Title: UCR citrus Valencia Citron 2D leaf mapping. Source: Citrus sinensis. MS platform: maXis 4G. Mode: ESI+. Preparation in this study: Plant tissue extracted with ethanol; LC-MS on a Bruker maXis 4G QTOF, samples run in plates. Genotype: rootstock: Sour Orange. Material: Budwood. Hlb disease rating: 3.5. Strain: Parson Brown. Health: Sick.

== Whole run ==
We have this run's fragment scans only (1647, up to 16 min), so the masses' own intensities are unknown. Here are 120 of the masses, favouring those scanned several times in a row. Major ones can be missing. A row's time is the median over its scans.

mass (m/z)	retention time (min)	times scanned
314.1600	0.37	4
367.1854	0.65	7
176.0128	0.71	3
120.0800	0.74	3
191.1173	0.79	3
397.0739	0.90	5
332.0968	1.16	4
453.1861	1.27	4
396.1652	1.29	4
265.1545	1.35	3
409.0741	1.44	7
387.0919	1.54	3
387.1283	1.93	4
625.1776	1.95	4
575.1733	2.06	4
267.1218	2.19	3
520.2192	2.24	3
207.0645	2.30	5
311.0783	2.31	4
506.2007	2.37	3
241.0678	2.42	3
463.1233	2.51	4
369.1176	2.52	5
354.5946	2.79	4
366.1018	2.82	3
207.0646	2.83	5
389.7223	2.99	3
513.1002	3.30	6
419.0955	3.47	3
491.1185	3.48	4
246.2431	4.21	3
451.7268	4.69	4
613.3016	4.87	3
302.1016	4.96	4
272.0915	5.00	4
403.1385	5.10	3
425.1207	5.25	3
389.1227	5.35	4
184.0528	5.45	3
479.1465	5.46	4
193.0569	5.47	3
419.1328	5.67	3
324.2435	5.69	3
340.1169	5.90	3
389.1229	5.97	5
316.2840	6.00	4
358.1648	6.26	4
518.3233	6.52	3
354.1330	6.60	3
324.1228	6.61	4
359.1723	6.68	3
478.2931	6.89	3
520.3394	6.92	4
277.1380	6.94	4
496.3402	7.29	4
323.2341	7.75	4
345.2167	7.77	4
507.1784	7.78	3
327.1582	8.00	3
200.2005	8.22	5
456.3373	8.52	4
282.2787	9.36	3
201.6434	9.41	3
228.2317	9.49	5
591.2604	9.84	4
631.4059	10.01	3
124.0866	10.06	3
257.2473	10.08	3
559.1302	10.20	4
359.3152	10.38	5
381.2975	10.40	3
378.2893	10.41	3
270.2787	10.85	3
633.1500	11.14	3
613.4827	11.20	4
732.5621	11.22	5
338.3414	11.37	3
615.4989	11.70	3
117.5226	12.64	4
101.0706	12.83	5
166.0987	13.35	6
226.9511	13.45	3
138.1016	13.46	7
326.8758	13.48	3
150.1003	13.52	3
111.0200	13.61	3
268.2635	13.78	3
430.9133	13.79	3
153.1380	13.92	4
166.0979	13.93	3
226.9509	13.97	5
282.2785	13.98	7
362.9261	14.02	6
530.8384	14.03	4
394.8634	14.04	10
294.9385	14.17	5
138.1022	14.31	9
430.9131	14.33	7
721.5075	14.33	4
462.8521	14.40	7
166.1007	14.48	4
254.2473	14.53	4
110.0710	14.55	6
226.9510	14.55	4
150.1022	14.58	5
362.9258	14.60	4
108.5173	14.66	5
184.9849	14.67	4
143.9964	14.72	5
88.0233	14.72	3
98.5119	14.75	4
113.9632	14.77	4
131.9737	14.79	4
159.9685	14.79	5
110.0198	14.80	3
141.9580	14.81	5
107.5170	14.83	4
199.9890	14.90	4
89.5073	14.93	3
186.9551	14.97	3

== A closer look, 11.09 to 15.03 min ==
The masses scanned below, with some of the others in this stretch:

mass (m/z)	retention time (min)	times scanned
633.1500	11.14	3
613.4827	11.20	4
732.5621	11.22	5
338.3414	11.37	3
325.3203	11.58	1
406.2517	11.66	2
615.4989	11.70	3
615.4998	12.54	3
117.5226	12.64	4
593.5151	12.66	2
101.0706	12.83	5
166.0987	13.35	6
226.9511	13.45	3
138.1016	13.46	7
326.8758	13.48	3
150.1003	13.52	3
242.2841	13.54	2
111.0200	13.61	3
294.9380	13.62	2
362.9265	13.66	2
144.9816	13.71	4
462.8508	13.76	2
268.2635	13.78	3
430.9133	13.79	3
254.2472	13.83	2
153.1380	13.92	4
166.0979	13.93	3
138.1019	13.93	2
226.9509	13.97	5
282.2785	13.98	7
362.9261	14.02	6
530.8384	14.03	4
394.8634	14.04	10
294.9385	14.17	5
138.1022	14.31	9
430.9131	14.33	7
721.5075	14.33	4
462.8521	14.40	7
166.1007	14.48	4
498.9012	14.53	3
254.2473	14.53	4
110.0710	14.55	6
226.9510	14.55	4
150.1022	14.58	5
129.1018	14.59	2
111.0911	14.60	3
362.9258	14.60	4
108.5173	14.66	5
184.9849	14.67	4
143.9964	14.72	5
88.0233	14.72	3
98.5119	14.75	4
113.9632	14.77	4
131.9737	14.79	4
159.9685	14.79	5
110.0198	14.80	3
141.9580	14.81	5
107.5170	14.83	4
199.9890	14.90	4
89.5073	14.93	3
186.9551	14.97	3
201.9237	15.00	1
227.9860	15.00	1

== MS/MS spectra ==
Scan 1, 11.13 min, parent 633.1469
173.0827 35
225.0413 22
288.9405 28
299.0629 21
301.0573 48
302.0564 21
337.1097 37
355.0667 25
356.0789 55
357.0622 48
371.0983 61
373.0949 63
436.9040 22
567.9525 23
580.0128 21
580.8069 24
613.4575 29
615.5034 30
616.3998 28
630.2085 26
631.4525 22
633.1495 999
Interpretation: No formula scored well. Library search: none.

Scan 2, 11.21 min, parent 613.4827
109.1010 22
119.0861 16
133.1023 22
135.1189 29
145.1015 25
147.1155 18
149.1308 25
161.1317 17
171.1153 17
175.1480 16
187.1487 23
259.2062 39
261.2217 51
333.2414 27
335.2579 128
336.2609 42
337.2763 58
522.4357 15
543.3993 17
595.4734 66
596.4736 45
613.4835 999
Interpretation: Likely formula C39H64O5 ([M+H]+, ion C39H65O5+). (p = 0.90).
Peak formulas, by exact mass:
613.4835 C39H65O5+ precursor
595.4734 C39H63O4+ (H2O lost)
543.3993 C34H55O5+ (C5H10 lost)
337.2763 C21H37O3+
335.2579 C21H35O3+
333.2414 C21H33O3+
261.2217 C18H29O+
259.2062 C18H27O+
187.1487 C14H19+
175.1480 C13H19+
171.1153 C13H15+
161.1317 C12H17+
147.1155 C11H15+
145.1015 C11H13+
133.1023 C10H13+
119.0861 C9H11+
109.1010 C8H13+

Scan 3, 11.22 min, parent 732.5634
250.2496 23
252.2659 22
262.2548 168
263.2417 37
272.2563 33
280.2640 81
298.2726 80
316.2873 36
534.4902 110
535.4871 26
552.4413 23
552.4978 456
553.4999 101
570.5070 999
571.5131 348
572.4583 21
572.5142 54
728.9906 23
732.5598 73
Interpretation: Likely formula C40H77NO10 ([M+H]+, ion C40H78NO10+). (p = 0.98). Class: Sphingolipids.
Peak formulas, by exact mass:
732.5598 C40H78NO10+ precursor
570.5070 C34H68NO5+ (C6H10O5 lost)
552.4978 C34H66NO4+ (C6H12O6 lost)
534.4902 C34H64NO3+ (C6H14O7 lost)
298.2726 C18H36NO2+
280.2640 C18H34NO+
262.2548 C18H32N+

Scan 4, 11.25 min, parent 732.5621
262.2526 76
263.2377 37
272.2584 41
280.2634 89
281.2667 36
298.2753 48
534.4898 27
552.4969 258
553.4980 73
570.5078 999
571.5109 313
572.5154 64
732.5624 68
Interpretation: Likely formula C40H77NO10 ([M+H]+, ion C40H78NO10+). (p = 0.96). Class: Sphingolipids.
Peak formulas, by exact mass:
732.5624 C40H78NO10+ precursor
570.5078 C34H68NO5+ (C6H10O5 lost)
552.4969 C34H66NO4+ (C6H12O6 lost)
298.2753 C18H36NO2+
280.2634 C18H34NO+
272.2584 C16H34NO2+
262.2526 C18H32N+

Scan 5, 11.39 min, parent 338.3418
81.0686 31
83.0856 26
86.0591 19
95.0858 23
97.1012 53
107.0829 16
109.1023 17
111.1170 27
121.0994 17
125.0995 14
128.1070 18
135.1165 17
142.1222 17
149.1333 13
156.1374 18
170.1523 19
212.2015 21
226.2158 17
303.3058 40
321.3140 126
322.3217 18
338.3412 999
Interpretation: Likely formula C22H43NO ([M+H]+, ion C22H44NO+). (p = 0.96). Class: Fatty Acyls.
Peak formulas, by exact mass:
338.3412 C22H44NO+ precursor
321.3140 C22H41O+ (NH3 lost)
303.3058 C22H39+ (H2O + NH3 lost)
226.2158 C14H28NO+ (C8H16 lost)
212.2015 C13H26NO+ (C9H18 lost)
170.1523 C10H20NO+ (C12H24 lost)
156.1374 C9H18NO+ (C13H26 lost)
149.1333 C11H17+
142.1222 C8H16NO+ (C14H28 lost)
135.1165 C10H15+
128.1070 C7H14NO+
111.1170 C8H15+
109.1023 C8H13+
97.1012 C7H13+
95.0858 C7H11+
86.0591 C4H8NO+
83.0856 C6H11+
81.0686 C6H9+

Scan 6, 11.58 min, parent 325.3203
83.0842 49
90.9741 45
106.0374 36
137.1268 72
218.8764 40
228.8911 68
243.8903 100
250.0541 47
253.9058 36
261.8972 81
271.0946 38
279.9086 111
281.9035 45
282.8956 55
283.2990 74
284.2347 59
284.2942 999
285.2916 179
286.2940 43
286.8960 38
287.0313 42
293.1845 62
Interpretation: Ranked ion formulas (unconfirmed): C20H41N2O+ 0.21. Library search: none.

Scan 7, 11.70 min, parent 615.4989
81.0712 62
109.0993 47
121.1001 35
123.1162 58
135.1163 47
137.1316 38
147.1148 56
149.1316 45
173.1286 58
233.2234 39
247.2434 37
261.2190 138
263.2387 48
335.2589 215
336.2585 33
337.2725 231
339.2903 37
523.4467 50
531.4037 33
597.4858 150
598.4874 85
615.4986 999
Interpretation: Likely formula C39H66O5 ([M+H]+, ion C39H67O5+). (p = 0.92). Class: Glycerolipids.
Peak formulas, by exact mass:
615.4986 C39H67O5+ precursor
597.4858 C39H65O4+ (H2O lost)
531.4037 C33H55O5+ (C6H12 lost)
523.4467 C36H59O2+ (C3H8O3 lost)
339.2903 C21H39O3+
337.2725 C21H37O3+
335.2589 C21H35O3+
263.2387 C18H31O+
261.2190 C18H29O+
247.2434 C18H31+
149.1316 C11H17+
137.1316 C10H17+
135.1163 C10H15+
123.1162 C9H15+
121.1001 C9H13+
81.0712 C6H9+

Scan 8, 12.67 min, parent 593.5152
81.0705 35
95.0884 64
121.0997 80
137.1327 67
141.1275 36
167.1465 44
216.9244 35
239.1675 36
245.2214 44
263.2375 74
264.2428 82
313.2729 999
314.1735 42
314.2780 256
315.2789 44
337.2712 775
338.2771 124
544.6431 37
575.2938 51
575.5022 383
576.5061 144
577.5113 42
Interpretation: Likely formula C37H68O5 ([M+H]+, ion C37H69O5+). (p = 0.96). Class: Glycerolipids.
Peak formulas, by exact mass:
575.5022 C37H67O4+ (H2O lost)
337.2712 C21H37O3+
313.2729 C19H37O3+
263.2375 C18H31O+
137.1327 C10H17+
121.0997 C9H13+

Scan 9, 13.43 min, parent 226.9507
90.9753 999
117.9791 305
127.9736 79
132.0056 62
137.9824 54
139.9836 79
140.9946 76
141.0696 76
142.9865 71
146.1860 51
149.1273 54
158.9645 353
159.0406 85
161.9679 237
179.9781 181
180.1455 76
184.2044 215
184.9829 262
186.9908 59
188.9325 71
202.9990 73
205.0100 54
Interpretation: Reads as salt cluster ion. (p = 0.80)

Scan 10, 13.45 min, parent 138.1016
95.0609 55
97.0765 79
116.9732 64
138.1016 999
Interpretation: Tentative composition C7H12N3+. (p = 0.71).
Peak formulas, by exact mass:
138.1016 C7H12N3+ precursor
97.0765 C5H9N2+ (C2H3N lost)
95.0609 C5H7N2+ (C2H5N lost)

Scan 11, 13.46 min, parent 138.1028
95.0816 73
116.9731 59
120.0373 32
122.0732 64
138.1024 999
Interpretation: Likely formula C7H11N3 ([M+H]+, ion C7H12N3+).

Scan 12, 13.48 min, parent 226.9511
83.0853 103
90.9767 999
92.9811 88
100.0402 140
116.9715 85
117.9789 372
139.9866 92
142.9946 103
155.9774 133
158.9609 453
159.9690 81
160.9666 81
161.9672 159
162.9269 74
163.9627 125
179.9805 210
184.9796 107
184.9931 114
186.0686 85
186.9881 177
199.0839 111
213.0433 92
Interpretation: Reads as salt cluster ion. A better scan would help confirm this. (p = 0.78)

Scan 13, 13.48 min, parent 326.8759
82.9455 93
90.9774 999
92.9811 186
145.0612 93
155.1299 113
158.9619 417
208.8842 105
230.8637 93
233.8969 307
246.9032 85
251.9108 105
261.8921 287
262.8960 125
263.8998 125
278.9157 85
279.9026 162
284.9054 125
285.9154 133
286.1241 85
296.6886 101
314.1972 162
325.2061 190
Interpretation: Reads as inorganic or metal-containing ion. A better scan would help confirm this. (p = 0.75)

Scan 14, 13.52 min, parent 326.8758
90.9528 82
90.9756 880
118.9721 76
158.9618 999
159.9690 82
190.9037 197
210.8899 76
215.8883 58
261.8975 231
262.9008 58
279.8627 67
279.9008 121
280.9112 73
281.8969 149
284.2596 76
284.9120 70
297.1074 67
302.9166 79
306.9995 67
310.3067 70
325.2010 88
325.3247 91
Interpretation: Reads as inorganic or metal-containing ion. A better scan would help confirm this. (p = 0.78)

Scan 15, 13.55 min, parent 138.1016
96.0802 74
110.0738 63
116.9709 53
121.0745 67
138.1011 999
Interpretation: Likely formula C7H11N3 ([M+H]+, ion C7H12N3+). (p = 0.91).
Peak formulas, by exact mass:
138.1011 C7H12N3+ precursor
121.0745 C7H9N2+ (NH3 lost)
96.0802 C6H10N+ (CH2N2 lost)
Ranked candidates for C7H11N3 [M+H]+:
2-(3-bicyclo[3.1.0]hex-2-enyl)guanidine, NC(N)=NC1=CC2CC2C1, p=0.07
(3-ethyl-3,4-dihydro-2H-pyrrol-5-yl)cyanamide, CCC1CN=C(NC#N)C1, p=0.04
4,5,6,7-tetrahydro-1H-indazol-3-amine, Nc1n[nH]c2c1CCCC2, p=0.04
other, p=0.85

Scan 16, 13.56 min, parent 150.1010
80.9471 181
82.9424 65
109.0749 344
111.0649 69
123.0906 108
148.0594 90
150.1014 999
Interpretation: Neutral losses: HCN to 123.0906. No formula scored well. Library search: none.

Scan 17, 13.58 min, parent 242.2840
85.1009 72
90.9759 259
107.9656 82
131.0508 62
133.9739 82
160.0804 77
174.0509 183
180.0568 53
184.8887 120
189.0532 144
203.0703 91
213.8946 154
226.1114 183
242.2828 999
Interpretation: Tentative composition C16H36N+.

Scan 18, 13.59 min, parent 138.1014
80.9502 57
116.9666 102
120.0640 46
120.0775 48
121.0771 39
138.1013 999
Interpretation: Composition C7H12N3+; not identified further. A better scan would help confirm this.

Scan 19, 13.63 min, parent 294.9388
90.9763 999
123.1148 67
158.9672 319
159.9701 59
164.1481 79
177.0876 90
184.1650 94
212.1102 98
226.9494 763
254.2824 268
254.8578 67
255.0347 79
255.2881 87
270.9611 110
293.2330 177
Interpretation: Reads as salt cluster ion. (p = 0.80)

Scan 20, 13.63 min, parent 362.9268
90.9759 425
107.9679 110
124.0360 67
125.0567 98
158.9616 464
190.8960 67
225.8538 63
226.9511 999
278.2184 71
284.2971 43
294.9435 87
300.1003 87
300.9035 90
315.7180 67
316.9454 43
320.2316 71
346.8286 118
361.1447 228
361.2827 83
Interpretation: Reads as salt cluster ion. (p = 0.80)

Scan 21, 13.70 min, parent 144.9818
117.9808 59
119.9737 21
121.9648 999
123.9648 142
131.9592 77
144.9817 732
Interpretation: Reads as inorganic or metal-containing ion. (p = 0.80)

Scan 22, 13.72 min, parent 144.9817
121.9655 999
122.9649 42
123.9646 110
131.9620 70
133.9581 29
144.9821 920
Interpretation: Reads as inorganic or metal-containing ion. (p = 0.80)

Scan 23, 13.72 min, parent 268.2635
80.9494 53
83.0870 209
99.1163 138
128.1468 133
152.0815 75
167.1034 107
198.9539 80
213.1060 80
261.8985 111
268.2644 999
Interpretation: Tentative composition C17H34NO+.

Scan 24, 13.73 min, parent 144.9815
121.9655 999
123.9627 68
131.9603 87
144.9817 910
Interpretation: Reads as inorganic or metal-containing ion. (p = 0.80)

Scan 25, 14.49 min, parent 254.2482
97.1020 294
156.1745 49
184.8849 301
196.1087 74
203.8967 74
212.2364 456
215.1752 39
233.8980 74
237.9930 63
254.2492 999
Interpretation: Composition C16H32NO+; not identified further. (p = 0.91).
Peak formulas, by exact mass:
254.2492 C16H32NO+ precursor
212.2364 C14H30N+ (C2H2O lost)
156.1745 C10H22N+ (C6H10O lost)
97.1020 C7H13+ (C9H19NO lost)
Ranked candidates for C16H31NO [M+H]+:
N-[(Z)-tetradec-7-enyl]acetamide, CCCCCCC=CCCCCCCNC(C)=O, p=0.16
other, p=0.84

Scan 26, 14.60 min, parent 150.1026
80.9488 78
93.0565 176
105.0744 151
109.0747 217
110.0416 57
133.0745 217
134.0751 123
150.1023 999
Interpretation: Composition C8H12N3+; not identified further. (p = 0.92).
Peak formulas, by exact mass:
150.1023 C8H12N3+ precursor
133.0745 C8H9N2+ (NH3 lost)
109.0747 C6H9N2+ (C2H3N lost)

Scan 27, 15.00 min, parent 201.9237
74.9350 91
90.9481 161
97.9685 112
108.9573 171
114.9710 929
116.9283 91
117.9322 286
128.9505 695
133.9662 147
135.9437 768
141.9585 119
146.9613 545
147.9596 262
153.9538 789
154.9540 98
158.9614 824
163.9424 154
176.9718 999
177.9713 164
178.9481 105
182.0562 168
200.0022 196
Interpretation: Reads as inorganic or metal-containing ion. (p = 0.80)

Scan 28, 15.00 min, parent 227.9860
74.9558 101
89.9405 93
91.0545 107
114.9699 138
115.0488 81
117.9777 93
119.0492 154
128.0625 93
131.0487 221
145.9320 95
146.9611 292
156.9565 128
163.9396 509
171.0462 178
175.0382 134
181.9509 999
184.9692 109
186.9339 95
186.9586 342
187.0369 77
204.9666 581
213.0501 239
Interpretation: Reads as inorganic or metal-containing ion. A better scan would help confirm this. (p = 0.78)

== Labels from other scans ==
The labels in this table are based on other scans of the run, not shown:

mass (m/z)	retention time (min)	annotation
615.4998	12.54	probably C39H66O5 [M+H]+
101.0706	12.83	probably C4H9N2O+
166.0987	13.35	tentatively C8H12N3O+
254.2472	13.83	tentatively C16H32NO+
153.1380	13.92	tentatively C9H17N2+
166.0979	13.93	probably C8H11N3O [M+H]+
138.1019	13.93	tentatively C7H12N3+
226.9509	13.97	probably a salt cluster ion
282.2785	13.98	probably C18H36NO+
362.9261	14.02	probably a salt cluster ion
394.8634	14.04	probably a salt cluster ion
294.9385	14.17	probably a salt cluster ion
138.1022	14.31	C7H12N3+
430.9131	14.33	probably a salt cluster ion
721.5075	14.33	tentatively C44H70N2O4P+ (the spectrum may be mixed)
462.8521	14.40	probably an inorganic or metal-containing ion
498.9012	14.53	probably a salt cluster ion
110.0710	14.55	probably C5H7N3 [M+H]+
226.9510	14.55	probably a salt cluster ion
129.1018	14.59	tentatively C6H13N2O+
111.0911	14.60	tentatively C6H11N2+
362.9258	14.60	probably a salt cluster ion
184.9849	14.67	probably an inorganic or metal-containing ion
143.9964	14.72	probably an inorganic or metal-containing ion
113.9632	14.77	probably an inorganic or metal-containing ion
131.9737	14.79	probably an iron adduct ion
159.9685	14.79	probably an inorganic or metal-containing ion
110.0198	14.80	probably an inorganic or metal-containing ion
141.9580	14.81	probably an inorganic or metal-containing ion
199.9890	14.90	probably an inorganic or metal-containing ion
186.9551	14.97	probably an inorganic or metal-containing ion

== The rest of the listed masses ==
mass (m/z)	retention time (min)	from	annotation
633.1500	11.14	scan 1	unknown
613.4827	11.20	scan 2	probably C39H64O5 [M+H]+
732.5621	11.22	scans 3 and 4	probably C40H77NO10 [M+H]+
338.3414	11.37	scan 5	probably C22H43NO [M+H]+
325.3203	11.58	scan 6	unknown
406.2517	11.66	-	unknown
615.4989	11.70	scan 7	probably C39H66O5 [M+H]+
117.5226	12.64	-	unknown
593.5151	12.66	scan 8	probably C37H68O5 [M+H]+
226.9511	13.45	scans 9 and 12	probably a salt cluster ion
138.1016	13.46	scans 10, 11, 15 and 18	probably C7H11N3 [M+H]+
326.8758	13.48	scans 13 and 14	probably an inorganic or metal-containing ion
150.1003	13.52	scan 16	unknown
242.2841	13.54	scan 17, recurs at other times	tentatively C16H36N+ (perhaps background, or a peak's tail)
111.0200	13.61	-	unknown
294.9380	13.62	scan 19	probably a salt cluster ion
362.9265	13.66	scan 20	probably a salt cluster ion
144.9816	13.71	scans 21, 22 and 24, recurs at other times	probably an inorganic or metal-containing ion (perhaps background, or a peak's tail)
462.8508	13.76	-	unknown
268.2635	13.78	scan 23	tentatively C17H34NO+
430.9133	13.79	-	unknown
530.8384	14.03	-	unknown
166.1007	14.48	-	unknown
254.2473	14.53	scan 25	C16H32NO+
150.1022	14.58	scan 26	C8H12N3+
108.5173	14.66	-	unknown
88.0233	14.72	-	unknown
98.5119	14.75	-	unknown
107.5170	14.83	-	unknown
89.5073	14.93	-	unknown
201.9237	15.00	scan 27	probably an inorganic or metal-containing ion
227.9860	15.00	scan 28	probably an inorganic or metal-containing ion